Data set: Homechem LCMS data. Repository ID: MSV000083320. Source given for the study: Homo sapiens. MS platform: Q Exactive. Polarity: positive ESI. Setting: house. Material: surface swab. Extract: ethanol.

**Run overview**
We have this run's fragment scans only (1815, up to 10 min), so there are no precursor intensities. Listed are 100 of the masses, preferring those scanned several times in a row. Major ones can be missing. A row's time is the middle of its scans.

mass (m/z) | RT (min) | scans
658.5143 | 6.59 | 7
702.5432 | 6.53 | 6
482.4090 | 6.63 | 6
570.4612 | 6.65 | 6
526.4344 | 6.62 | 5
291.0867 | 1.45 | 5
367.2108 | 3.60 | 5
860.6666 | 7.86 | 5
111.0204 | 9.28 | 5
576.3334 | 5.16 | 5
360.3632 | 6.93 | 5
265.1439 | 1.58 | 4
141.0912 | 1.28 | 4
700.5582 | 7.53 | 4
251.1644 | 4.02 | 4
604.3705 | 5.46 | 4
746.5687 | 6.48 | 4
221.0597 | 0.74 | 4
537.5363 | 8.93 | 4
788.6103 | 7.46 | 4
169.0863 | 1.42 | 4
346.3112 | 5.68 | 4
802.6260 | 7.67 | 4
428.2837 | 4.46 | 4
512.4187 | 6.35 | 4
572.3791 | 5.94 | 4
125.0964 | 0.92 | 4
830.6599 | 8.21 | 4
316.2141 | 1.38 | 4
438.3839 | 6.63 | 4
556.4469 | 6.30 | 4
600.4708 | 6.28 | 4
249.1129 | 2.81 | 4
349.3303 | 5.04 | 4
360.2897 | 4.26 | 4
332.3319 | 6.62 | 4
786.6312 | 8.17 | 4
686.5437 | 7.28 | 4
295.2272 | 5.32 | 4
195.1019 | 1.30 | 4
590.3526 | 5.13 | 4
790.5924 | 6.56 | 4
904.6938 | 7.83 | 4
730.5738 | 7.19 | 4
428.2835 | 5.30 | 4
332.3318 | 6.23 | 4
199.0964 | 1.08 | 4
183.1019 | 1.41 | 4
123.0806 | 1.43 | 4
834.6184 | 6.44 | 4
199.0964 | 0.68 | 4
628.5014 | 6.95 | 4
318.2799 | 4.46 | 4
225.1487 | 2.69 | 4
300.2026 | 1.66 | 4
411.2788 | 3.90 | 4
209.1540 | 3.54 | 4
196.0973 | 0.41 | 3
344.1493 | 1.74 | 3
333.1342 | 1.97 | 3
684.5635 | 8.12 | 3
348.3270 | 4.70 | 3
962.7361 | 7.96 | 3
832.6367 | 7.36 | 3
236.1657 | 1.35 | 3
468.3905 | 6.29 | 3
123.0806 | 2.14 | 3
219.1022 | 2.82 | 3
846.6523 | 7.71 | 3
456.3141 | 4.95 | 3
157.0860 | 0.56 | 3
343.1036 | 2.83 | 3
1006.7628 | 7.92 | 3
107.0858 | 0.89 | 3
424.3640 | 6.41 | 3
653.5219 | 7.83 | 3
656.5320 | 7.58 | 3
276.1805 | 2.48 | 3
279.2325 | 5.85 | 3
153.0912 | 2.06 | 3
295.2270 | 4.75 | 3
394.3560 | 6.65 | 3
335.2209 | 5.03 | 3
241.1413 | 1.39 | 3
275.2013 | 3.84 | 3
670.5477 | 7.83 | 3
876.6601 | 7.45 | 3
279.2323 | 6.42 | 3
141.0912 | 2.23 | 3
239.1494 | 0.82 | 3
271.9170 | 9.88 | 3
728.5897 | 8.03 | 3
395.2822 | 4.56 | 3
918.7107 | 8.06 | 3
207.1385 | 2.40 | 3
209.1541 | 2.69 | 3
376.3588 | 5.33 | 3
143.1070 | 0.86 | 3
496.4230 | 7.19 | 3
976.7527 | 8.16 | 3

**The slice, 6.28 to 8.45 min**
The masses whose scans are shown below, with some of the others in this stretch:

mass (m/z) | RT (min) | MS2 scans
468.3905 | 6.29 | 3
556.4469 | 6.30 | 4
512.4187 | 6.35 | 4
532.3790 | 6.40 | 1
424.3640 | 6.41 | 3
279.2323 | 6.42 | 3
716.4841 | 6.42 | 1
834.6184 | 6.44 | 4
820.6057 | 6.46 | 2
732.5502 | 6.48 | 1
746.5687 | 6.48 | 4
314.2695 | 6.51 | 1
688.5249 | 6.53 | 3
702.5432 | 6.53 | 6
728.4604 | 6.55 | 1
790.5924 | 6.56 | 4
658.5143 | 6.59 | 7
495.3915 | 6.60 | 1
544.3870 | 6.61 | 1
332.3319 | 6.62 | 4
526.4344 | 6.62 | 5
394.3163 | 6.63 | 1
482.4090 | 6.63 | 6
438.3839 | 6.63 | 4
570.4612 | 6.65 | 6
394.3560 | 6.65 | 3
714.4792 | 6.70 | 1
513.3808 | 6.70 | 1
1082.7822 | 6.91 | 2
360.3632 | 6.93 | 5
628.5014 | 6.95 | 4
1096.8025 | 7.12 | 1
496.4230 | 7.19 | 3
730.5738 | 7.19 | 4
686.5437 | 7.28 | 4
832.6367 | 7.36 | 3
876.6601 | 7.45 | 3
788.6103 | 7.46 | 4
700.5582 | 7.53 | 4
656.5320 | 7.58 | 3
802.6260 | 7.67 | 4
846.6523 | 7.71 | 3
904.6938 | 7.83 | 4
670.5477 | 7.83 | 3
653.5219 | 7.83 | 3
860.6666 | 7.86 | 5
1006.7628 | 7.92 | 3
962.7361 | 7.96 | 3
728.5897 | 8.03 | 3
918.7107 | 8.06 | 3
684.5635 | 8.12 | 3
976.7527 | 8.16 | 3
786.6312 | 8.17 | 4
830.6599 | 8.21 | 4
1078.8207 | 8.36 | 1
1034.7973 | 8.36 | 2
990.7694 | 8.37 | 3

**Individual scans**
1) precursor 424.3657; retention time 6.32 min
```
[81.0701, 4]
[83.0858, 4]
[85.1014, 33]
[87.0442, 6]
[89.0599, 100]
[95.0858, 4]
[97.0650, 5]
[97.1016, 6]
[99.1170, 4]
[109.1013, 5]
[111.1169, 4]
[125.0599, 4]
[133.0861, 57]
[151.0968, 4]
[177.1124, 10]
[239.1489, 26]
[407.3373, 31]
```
Likely Laureth-5, CCCCCCCCCCCCOCCOCCOCCOCCOCCO or a close isomer (C22H46O6, [M+NH4]+). (p = 0.81). Likely class: Organooxygen compounds.
Annotated peaks:
- 407.3373 C22H47O6+ (NH3 lost)
- 239.1489 C10H23O6+
- 151.0968 C6H15O4+
- 111.1169 C8H15+
- 109.1013 C8H13+
- 97.1016 C7H13+
- 97.0650 C6H9O+
- 95.0858 C7H11+
- 87.0442 C4H7O2+
- 85.1014 C6H13+
- 83.0858 C6H11+
- 81.0701 C6H9+

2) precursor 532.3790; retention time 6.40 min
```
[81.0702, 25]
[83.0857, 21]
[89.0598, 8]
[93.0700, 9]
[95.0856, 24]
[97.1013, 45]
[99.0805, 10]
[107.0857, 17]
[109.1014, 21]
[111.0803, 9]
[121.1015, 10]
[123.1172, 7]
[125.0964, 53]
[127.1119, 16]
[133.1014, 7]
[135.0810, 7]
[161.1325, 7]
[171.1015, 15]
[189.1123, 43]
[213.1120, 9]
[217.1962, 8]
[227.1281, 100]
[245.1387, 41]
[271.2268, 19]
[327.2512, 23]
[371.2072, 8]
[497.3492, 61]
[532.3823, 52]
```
Low-mass fragments fit 161.1325 C12H17+, 135.0810 C9H11O+, 133.1014 C10H13+, 127.1119 C8H15O+, 125.0964 C8H13O+, 123.1172 C9H15+, 121.1015 C9H13+, 109.1014 C8H13+, 107.0857 C8H11+, 99.0805 C6H11O+, 97.1013 C7H13+, 95.0856 C7H11+, 93.0700 C7H9+, 89.0598 C4H9O2+, 83.0857 C6H11+, 81.0702 C6H9+.

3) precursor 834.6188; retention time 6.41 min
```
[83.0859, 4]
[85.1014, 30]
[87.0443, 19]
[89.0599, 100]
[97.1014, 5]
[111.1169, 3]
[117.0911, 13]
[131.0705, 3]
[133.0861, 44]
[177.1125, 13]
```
Tentatively CCCCCCCCCCCCCOCCOCCOCCOCCOCCOCCOCCOCCOCCOCCOCCOCCOCCOCCO or a related isomer (C41H84O15, [M+NH4]+). (p = 0.51).
Candidates for C41H84O15 [M+NH4]+, with the chance of each:
- CCCCCCCCCCCCCOCCOCCOCCOCCOCCOCCOCCOCCOCCOCCOCCOCCOCCOCCO (37%)
- CC(C)CCCCCCCCCCOCCOCCOCCOCCOCCOCCOCCOCCOCCOCCOCCOCCOCCOCCO (5%)
- something else (58%)
Annotated peaks:
- 177.1125 C8H17O4+
- 133.0861 C6H13O3+
- 117.0911 C6H13O2+
- 97.1014 C7H13+
- 89.0599 C4H9O2+
- 87.0443 C4H7O2+
- 85.1014 C6H13+
- 83.0859 C6H11+

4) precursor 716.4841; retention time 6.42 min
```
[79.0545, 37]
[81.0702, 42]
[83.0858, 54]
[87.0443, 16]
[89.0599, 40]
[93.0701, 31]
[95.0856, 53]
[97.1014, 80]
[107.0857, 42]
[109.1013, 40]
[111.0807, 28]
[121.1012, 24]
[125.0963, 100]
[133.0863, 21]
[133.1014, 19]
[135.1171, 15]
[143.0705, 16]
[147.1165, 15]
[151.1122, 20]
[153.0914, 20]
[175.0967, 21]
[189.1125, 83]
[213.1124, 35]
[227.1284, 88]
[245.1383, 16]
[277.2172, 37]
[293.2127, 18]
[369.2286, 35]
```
Low-mass fragments fit 151.1122 C10H15O+, 147.1165 C11H15+, 143.0705 C7H11O3+, 135.1171 C10H15+, 133.1014 C10H13+, 133.0863 C6H13O3+, 125.0963 C8H13O+, 121.1012 C9H13+, 111.0807 C7H11O+, 109.1013 C8H13+, 107.0857 C8H11+, 97.1014 C7H13+, 95.0856 C7H11+, 93.0701 C7H9+, 89.0599 C4H9O2+, 87.0443 C4H7O2+, 83.0858 C6H11+, 81.0702 C6H9+, 79.0545 C6H7+. Commonly read as 133.0863 (polyethylene glycol unit), 89.0599 (polyethylene glycol unit), though other structures fit.

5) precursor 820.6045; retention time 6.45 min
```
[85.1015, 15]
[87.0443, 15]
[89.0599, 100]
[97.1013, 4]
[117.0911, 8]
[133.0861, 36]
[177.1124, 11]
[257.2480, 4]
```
Tentatively CCCCCCCCCCCCOCCOCCOCCOCCOCCOCCOCCOCCOCCOCCOCCOCCOCCOCCO or a related isomer (C40H82O15, [M+NH4]+). (p = 0.56). Likely class: Organooxygen compounds.
Annotated peaks:
- 177.1124 C8H17O4+
- 133.0861 C6H13O3+
- 117.0911 C6H13O2+
- 89.0599 C4H9O2+
- 87.0443 C4H7O2+
- 85.1015 C6H13+

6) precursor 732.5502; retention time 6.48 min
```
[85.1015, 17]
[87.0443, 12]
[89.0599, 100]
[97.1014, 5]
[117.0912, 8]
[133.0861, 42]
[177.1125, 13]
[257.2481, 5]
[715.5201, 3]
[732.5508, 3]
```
Tentatively CCCCCCCCCCCCOCCOCCOCCOCCOCCOCCOCCOCCOCCOCCOCCOCCO or a related isomer (C36H74O13, [M+NH4]+). (p = 0.55). Likely class: Organooxygen compounds.
Annotated peaks:
- 732.5508 C36H78NO13+ (precursor)
- 257.2481 C16H33O2+
- 177.1125 C8H17O4+
- 133.0861 C6H13O3+
- 117.0912 C6H13O2+
- 97.1014 C7H13+
- 89.0599 C4H9O2+
- 87.0443 C4H7O2+
- 85.1015 C6H13+

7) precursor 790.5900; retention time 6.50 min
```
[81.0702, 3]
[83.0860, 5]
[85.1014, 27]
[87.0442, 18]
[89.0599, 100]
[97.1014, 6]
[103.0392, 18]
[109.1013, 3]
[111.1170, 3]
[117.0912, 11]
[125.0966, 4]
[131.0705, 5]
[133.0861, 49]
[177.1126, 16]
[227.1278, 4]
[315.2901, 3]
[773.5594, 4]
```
C39H84NO14+; most likely C39H80O14 as [M+NH4]+. No structure assigned. (p = 0.82).
Candidates for C39H80O14 [M+NH4]+, with the chance of each:
- CCCCCCCCCCCCCOCCOCCOCCOCCOCCOCCOCCOCCOCCOCCOCCOCCOCCO (45%)
- CC(C)CCCCCCCCCCOCCOCCOCCOCCOCCOCCOCCOCCOCCOCCOCCOCCOCCO (5%)
- something else (50%)
Annotated peaks:
- 177.1126 C8H17O4+
- 133.0861 C6H13O3+
- 131.0705 C6H11O3+
- 117.0912 C6H13O2+
- 103.0392 C4H7O3+
- 97.1014 C7H13+
- 89.0599 C4H9O2+
- 87.0442 C4H7O2+
- 85.1014 C6H13+
- 83.0860 C6H11+

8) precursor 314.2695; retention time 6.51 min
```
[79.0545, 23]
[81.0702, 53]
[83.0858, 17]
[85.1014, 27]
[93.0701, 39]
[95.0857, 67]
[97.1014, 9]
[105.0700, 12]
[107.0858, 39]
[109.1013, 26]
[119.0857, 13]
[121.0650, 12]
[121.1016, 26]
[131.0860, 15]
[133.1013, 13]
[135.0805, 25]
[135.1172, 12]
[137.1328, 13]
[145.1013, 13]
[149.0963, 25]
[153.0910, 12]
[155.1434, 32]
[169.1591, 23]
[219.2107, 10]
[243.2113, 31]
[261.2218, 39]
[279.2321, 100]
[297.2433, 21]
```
Ion formula C18H36NO3+; adduct and structure open. (p = 1.00).
Annotated peaks:
- 297.2433 C18H33O3+ (NH3 lost)
- 279.2321 C18H31O2+ (H2O + NH3 lost)
- 261.2218 C18H29O+ (2 H2O + NH3 lost)
- 243.2113 C18H27+
- 219.2107 C16H27+
- 169.1591 C11H21O+
- 155.1434 C10H19O+
- 153.0910 C9H13O2+
- 149.0963 C10H13O+
- 145.1013 C11H13+
- 137.1328 C10H17+
- 135.1172 C10H15+
- 135.0805 C9H11O+
- 133.1013 C10H13+
- 131.0860 C10H11+
- 121.1016 C9H13+
- 121.0650 C8H9O+
- 119.0857 C9H11+
- 109.1013 C8H13+
- 107.0858 C8H11+
- 105.0700 C8H9+
- 97.1014 C7H13+
- 95.0857 C7H11+
- 93.0701 C7H9+
- 85.1014 C6H13+
- 83.0858 C6H11+
- 81.0702 C6H9+
- 79.0545 C6H7+

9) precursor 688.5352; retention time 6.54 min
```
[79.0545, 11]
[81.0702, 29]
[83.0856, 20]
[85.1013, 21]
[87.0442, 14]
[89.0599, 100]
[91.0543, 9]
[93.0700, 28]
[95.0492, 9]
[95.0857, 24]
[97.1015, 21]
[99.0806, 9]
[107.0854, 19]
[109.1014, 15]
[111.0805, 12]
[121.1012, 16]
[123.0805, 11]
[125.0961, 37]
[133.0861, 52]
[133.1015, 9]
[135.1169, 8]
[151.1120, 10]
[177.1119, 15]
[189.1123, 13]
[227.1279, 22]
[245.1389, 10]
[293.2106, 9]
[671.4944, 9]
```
Low-mass fragments fit 151.1120 C10H15O+, 135.1169 C10H15+, 133.1015 C10H13+, 133.0861 C6H13O3+, 123.0805 C8H11O+, 121.1012 C9H13+, 111.0805 C7H11O+, 109.1014 C8H13+, 107.0854 C8H11+, 99.0806 C6H11O+, 97.1015 C7H13+, 95.0857 C7H11+, 95.0492 C6H7O+, 93.0700 C7H9+, 91.0543 C7H7+, 89.0599 C4H9O2+, 87.0442 C4H7O2+, 85.1013 C6H13+, 83.0856 C6H11+, 81.0702 C6H9+, 79.0545 C6H7+. Commonly read as 133.0861 (polyethylene glycol unit), 89.0599 (polyethylene glycol unit), though other structures fit. Candidate ion formulas, none certain: C38H74NO9+ 0.41.

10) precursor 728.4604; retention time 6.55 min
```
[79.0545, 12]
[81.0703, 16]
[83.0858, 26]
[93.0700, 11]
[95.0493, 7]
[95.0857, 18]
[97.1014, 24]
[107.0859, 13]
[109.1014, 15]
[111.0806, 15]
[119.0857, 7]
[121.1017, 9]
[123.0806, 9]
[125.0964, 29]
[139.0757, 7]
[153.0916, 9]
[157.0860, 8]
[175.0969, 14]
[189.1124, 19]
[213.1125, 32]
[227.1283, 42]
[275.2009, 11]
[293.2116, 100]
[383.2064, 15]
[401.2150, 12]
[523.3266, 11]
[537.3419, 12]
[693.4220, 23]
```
Precursor loses H2O + NH3 to 693.4220. Candidate ion formulas, none certain: C38H66NO12+ 0.60. Assuming C38H66NO12+: assigned ions: 693.4220 C38H61O11+, 537.3419 C30H49O8+, 523.3266 C29H47O8+, 383.2064 C20H31O7+, 293.2116 C18H29O3+, 275.2009 C18H27O2+, 227.1283 C12H19O4+, 213.1125 C11H17O4+, 189.1124 C9H17O4+, 175.0969 C8H15O4+, 157.0860 C8H13O3+, 153.0916 C9H13O2+, 139.0757 C8H11O2+, 125.0964 C8H13O+, 123.0806 C8H11O+, 121.1017 C9H13+, 119.0857 C9H11+, 111.0806 C7H11O+, 109.1014 C8H13+, 107.0859 C8H11+, 97.1014 C7H13+, 95.0857 C7H11+, 95.0493 C6H7O+, 93.0700 C7H9+, 83.0858 C6H11+, 81.0703 C6H9+, 79.0545 C6H7+.

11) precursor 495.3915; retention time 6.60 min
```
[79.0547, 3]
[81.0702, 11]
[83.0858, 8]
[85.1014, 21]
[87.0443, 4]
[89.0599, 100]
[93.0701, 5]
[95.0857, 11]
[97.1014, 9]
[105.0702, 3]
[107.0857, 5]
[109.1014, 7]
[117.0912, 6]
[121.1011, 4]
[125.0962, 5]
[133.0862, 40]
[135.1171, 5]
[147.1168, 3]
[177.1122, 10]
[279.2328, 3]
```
C26H55O8+; most likely C26H54O8 as [M+H]+. No structure assigned. (p = 0.94). Likely class: Organooxygen compounds.
Candidates for C26H54O8 [M+H]+, with the chance of each:
- Dodecylheptaglycol, CCCCCCCCCCCCOCCOCCOCCOCCOCCOCCOCCO (49%)
- something else (51%)
Annotated peaks:
- 177.1122 C8H17O4+
- 135.1171 C10H15+
- 133.0862 C6H13O3+
- 125.0962 C8H13O+
- 117.0912 C6H13O2+
- 109.1014 C8H13+
- 107.0857 C8H11+
- 97.1014 C7H13+
- 95.0857 C7H11+
- 93.0701 C7H9+
- 89.0599 C4H9O2+
- 87.0443 C4H7O2+
- 85.1014 C6H13+
- 83.0858 C6H11+
- 81.0702 C6H9+

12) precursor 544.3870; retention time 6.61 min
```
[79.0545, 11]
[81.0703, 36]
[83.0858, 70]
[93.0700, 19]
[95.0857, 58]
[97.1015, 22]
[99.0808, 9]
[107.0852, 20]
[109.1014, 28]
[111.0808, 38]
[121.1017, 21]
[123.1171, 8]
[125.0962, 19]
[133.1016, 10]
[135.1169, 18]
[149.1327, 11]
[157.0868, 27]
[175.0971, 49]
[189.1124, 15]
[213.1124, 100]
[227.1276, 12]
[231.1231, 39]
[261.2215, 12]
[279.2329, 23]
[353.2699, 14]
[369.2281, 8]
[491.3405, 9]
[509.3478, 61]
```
Tentative composition C29H54NO8+. This ion alone may not settle the call. (p = 0.58).
Annotated peaks:
- 509.3478 C29H49O7+ (H2O + NH3 lost)
- 369.2281 C20H33O6+
- 353.2699 C21H37O4+
- 279.2329 C18H31O2+
- 261.2215 C18H29O+
- 231.1231 C11H19O5+
- 227.1276 C12H19O4+
- 213.1124 C11H17O4+
- 189.1124 C9H17O4+
- 175.0971 C8H15O4+
- 157.0868 C8H13O3+
- 149.1327 C11H17+
- 135.1169 C10H15+
- 133.1016 C10H13+
- 125.0962 C8H13O+
- 123.1171 C9H15+
- 121.1017 C9H13+
- 111.0808 C7H11O+
- 109.1014 C8H13+
- 107.0852 C8H11+
- 99.0808 C6H11O+
- 97.1015 C7H13+
- 95.0857 C7H11+
- 93.0700 C7H9+
- 83.0858 C6H11+
- 81.0703 C6H9+
- 79.0545 C6H7+

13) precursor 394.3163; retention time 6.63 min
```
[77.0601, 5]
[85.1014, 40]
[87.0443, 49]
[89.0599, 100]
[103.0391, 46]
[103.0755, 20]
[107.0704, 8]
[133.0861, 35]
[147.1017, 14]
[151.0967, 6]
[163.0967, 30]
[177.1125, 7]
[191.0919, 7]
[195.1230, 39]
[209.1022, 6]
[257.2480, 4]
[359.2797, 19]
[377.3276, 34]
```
C20H44NO6+; most likely C20H40O6 as [M+NH4]+. No structure assigned. (p = 0.92).
Candidates for C20H40O6 [M+NH4]+, with the chance of each:
- 2-[2-[2-(2-dodecoxyethoxy)ethoxy]ethoxy]acetic acid, CCCCCCCCCCCCOCCOCCOCCOCC(=O)O (37%)
- something else (63%)
Annotated peaks:
- 359.2797 C20H39O5+ (H2O + NH3 lost)
- 257.2480 C16H33O2+
- 209.1022 C8H17O6+
- 195.1230 C8H19O5+
- 191.0919 C8H15O5+
- 177.1125 C8H17O4+
- 163.0967 C7H15O4+
- 151.0967 C6H15O4+
- 147.1017 C7H15O3+
- 133.0861 C6H13O3+
- 107.0704 C4H11O3+
- 103.0755 C5H11O2+
- 103.0391 C4H7O3+
- 89.0599 C4H9O2+
- 87.0443 C4H7O2+
- 85.1014 C6H13+
- 77.0601 C3H9O2+

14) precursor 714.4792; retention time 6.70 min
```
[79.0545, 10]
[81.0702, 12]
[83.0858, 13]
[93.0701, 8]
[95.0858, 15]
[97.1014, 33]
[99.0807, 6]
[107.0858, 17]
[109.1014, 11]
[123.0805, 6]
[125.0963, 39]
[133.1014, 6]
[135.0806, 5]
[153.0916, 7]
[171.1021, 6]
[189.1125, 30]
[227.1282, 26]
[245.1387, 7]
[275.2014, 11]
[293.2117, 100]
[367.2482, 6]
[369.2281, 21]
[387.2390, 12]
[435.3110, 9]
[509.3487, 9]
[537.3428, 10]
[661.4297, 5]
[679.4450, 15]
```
C38H68NO11+; most likely C38H64O11 as [M+NH4]+. No structure assigned. (p = 0.91).
Annotated peaks:
- 679.4450 C38H63O10+ (H2O + NH3 lost)
- 661.4297 C38H61O9+ (2 H2O + NH3 lost)
- 537.3428 C30H49O8+
- 509.3487 C29H49O7+
- 435.3110 C26H43O5+
- 387.2390 C20H35O7+
- 369.2281 C20H33O6+
- 367.2482 C21H35O5+
- 293.2117 C18H29O3+
- 275.2014 C18H27O2+
- 245.1387 C12H21O5+
- 227.1282 C12H19O4+
- 189.1125 C9H17O4+
- 171.1021 C9H15O3+
- 153.0916 C9H13O2+
- 135.0806 C9H11O+
- 133.1014 C10H13+
- 125.0963 C8H13O+
- 123.0805 C8H11O+
- 109.1014 C8H13+
- 107.0858 C8H11+
- 99.0807 C6H11O+
- 97.1014 C7H13+
- 95.0858 C7H11+
- 93.0701 C7H9+
- 83.0858 C6H11+
- 81.0702 C6H9+
- 79.0545 C6H7+

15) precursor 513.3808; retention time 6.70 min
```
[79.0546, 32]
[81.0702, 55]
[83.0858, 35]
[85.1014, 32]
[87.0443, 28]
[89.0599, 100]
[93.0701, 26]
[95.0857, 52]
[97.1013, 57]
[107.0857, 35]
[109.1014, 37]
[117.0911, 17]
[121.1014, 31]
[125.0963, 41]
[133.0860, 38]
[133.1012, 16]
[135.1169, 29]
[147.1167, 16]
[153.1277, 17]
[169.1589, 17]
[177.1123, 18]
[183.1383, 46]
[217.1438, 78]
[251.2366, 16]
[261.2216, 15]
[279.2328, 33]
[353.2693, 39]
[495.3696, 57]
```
Precursor loses H2O to 495.3696. Candidate ion formulas, none certain: C29H53O7+ 0.77. If right, neutral C29H52O7, [M+H]+. Assuming C29H53O7+: peaks explained: 495.3696 C29H51O6+, 353.2693 C21H37O4+, 279.2328 C18H31O2+, 261.2216 C18H29O+, 251.2366 C17H31O+, 217.1438 C11H21O4+, 183.1383 C11H19O2+, 169.1589 C11H21O+, 153.1277 C10H17O+, 147.1167 C11H15+, 135.1169 C10H15+, 133.1012 C10H13+, 125.0963 C8H13O+, 121.1014 C9H13+, 117.0911 C6H13O2+, 109.1014 C8H13+, 107.0857 C8H11+, 97.1013 C7H13+, 95.0857 C7H11+, 93.0701 C7H9+, 87.0443 C4H7O2+, 85.1014 C6H13+, 83.0858 C6H11+, 81.0702 C6H9+, 79.0546 C6H7+.

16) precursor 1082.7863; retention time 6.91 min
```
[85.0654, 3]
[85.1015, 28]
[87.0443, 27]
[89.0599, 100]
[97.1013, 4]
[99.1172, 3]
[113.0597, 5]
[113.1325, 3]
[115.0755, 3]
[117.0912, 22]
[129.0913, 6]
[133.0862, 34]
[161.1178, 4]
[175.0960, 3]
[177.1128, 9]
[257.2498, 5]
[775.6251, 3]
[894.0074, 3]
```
C53H112NO20+; most likely C53H108O20 as [M+NH4]+. No structure assigned. (p = 0.71).
Candidates for C53H108O20 [M+NH4]+, with the chance of each:
- CCCCCCCCCCCCCCCOCCOCCOCCOCCOCCOCCOCCOCCOCCOCCOCCOCCOCCOCCOCCOCCOCCOCCOCCO (23%)
- CCCCCCCCCCCCCOCC(C)OCC(C)OCCOCCOCCOCCOCCOCCOCCOCCOCCOCCOCCOCCOCCOCCOCCOCCOCCO (in silico) (3%)
- CCCCCCCCCCCCOCCOCCOCCOCCOCCOCCOCCOCCOCCOCCOCCOCCOCCOCCOCCOCCOCCOCCOCCOC(C)C (in silico) (3%)
- something else (71%)
Annotated peaks:
- 177.1128 C8H17O4+
- 161.1178 C8H17O3+
- 133.0862 C6H13O3+
- 129.0913 C7H13O2+
- 117.0912 C6H13O2+
- 113.0597 C6H9O2+
- 97.1013 C7H13+
- 89.0599 C4H9O2+
- 87.0443 C4H7O2+
- 85.1015 C6H13+

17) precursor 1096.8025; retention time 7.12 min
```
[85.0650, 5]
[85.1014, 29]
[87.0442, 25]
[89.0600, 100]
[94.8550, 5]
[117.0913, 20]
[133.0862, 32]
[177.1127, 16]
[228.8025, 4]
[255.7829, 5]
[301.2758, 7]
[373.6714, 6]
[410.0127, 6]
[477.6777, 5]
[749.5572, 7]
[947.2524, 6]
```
Low-mass fragments fit 133.0862 C6H13O3+, 117.0913 C6H13O2+, 89.0600 C4H9O2+, 87.0442 C4H7O2+, 85.1014 C6H13+. Commonly read as 133.0862 (polyethylene glycol unit), 89.0600 (polyethylene glycol unit), though other structures fit.

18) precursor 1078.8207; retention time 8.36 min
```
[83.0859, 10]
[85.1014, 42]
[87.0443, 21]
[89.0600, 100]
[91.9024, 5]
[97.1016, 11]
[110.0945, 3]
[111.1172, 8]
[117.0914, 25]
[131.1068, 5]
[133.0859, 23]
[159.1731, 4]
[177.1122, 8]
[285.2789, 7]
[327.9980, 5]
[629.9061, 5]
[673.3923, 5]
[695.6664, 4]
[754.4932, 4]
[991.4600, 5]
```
Low-mass fragments fit 131.1068 C7H15O2+, 117.0914 C6H13O2+, 111.1172 C8H15+, 97.1016 C7H13+, 89.0600 C4H9O2+, 87.0443 C4H7O2+, 85.1014 C6H13+, 83.0859 C6H11+. Commonly read as 89.0600 (polyethylene glycol unit), though other structures fit.

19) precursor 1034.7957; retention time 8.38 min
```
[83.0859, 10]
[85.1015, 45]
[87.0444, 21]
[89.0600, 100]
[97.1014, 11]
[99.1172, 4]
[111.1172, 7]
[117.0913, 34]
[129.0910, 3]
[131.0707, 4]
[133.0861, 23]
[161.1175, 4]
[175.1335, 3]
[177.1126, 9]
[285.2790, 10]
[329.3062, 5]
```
Low-mass fragments fit 133.0861 C6H13O3+, 117.0913 C6H13O2+, 111.1172 C8H15+, 97.1014 C7H13+, 89.0600 C4H9O2+, 87.0444 C4H7O2+, 85.1015 C6H13+, 83.0859 C6H11+. Commonly read as 133.0861 (polyethylene glycol unit), 89.0600 (polyethylene glycol unit), though other structures fit.

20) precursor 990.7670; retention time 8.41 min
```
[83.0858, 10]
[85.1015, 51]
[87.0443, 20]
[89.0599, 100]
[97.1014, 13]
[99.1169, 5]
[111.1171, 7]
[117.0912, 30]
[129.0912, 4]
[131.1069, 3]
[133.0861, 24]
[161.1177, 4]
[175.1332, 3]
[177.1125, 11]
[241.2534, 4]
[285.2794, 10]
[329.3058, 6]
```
Low-mass fragments fit 133.0861 C6H13O3+, 117.0912 C6H13O2+, 111.1171 C8H15+, 97.1014 C7H13+, 89.0599 C4H9O2+, 87.0443 C4H7O2+, 85.1015 C6H13+, 83.0858 C6H11+. Commonly read as 133.0861 (polyethylene glycol unit), 89.0599 (polyethylene glycol unit), though other structures fit.

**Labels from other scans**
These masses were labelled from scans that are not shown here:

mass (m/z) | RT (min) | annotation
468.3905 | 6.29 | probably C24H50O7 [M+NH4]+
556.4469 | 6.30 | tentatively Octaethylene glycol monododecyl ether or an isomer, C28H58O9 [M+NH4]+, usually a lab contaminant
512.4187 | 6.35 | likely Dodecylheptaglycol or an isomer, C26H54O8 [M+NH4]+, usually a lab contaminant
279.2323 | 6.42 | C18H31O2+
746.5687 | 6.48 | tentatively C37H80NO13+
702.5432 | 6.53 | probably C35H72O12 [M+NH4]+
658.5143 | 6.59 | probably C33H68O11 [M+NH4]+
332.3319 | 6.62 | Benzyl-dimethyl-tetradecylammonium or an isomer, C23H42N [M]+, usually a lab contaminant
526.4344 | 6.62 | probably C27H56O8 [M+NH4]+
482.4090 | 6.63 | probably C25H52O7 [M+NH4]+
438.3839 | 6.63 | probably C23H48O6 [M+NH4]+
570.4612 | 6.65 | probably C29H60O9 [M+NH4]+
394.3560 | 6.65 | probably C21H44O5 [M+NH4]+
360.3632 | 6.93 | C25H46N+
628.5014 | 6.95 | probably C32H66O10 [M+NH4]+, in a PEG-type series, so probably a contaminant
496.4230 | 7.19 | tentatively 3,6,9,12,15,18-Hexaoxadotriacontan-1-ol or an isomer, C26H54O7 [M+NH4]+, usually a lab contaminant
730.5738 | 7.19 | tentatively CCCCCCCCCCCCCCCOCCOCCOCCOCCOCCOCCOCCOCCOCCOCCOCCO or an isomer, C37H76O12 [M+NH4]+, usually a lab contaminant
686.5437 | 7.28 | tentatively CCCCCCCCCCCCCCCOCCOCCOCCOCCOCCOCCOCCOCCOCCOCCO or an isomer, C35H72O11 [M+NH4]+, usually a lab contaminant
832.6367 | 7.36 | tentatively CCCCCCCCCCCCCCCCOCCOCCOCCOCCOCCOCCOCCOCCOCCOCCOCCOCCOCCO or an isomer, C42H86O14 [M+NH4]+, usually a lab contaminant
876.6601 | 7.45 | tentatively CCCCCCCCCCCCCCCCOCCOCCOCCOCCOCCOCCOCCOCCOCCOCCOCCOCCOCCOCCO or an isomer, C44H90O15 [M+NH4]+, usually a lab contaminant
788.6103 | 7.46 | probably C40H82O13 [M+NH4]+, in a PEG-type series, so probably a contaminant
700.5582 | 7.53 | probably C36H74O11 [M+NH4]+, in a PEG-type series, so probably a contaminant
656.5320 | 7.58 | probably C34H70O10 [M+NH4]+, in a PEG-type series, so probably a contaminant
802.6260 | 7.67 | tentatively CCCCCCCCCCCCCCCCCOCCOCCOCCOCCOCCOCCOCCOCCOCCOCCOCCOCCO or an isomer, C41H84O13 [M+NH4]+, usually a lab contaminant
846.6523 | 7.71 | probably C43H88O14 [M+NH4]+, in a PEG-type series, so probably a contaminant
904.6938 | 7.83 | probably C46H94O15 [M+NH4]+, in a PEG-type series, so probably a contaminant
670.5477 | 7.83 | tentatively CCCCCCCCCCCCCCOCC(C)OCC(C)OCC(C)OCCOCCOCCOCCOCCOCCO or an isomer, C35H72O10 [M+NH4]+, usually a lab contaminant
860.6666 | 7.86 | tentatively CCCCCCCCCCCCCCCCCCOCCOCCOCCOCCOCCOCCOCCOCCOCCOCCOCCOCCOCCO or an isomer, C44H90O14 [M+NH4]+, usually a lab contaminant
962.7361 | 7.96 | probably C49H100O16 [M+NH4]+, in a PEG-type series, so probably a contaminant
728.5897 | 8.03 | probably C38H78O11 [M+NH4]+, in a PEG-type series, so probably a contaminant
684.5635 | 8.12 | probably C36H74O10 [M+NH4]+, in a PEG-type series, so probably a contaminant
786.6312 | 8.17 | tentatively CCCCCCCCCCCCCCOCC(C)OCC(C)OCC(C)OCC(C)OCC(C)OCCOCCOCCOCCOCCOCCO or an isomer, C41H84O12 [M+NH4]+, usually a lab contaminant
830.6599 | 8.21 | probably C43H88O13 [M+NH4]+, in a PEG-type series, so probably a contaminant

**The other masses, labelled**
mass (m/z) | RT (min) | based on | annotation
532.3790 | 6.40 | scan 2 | unknown
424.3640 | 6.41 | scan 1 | likely Laureth-5 or an isomer, C22H46O6 [M+NH4]+, usually a lab contaminant
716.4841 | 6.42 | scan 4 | unknown
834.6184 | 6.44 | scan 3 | tentatively CCCCCCCCCCCCCOCCOCCOCCOCCOCCOCCOCCOCCOCCOCCOCCOCCOCCOCCO or an isomer, C41H84O15 [M+NH4]+, usually a lab contaminant
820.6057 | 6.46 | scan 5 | tentatively CCCCCCCCCCCCOCCOCCOCCOCCOCCOCCOCCOCCOCCOCCOCCOCCOCCOCCO or an isomer, C40H82O15 [M+NH4]+, usually a lab contaminant
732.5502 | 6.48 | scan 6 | tentatively CCCCCCCCCCCCOCCOCCOCCOCCOCCOCCOCCOCCOCCOCCOCCOCCO or an isomer, C36H74O13 [M+NH4]+, usually a lab contaminant
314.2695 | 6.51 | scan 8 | C18H36NO3+
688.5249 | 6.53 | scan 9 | unknown
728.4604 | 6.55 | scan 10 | unknown
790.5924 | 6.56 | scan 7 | probably C39H80O14 [M+NH4]+
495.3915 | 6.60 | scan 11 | probably C26H54O8 [M+H]+, in a PEG-type series, so probably a contaminant
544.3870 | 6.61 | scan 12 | tentatively C29H54NO8+
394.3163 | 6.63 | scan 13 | probably C20H40O6 [M+NH4]+
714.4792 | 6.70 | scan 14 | probably C38H64O11 [M+NH4]+
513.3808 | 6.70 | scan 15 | unknown
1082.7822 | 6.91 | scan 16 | probably C53H108O20 [M+NH4]+
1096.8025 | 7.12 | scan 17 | unknown
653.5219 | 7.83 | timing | probably [M+H]+ of the molecule that gives 670.5477 (C35H72O10), usually a lab contaminant
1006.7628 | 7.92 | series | probably an ethoxylated polymer, in a series 44.026 Da apart in neutral mass
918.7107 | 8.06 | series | probably an ethoxylated polymer, in a series 44.026 Da apart in neutral mass
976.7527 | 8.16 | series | probably an ethoxylated polymer, in a series 44.026 Da apart in neutral mass
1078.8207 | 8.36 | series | probably an ethoxylated polymer, in a series 44.026 Da apart in neutral mass
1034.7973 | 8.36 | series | probably an ethoxylated polymer, in a series 44.026 Da apart in neutral mass
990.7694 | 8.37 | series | probably an ethoxylated polymer, in a series 44.026 Da apart in neutral mass

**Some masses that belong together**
- At 7.83 min, 2 masses probably come from one molecule, tentatively CCCCCCCCCCCCCCOCC(C)OCC(C)OCC(C)OCCOCCOCCOCCOCCOCCO or an isomer (C35H72O10), usually a lab contaminant: 670.5477 [M+NH4]+ and 653.5219 [M+H]+.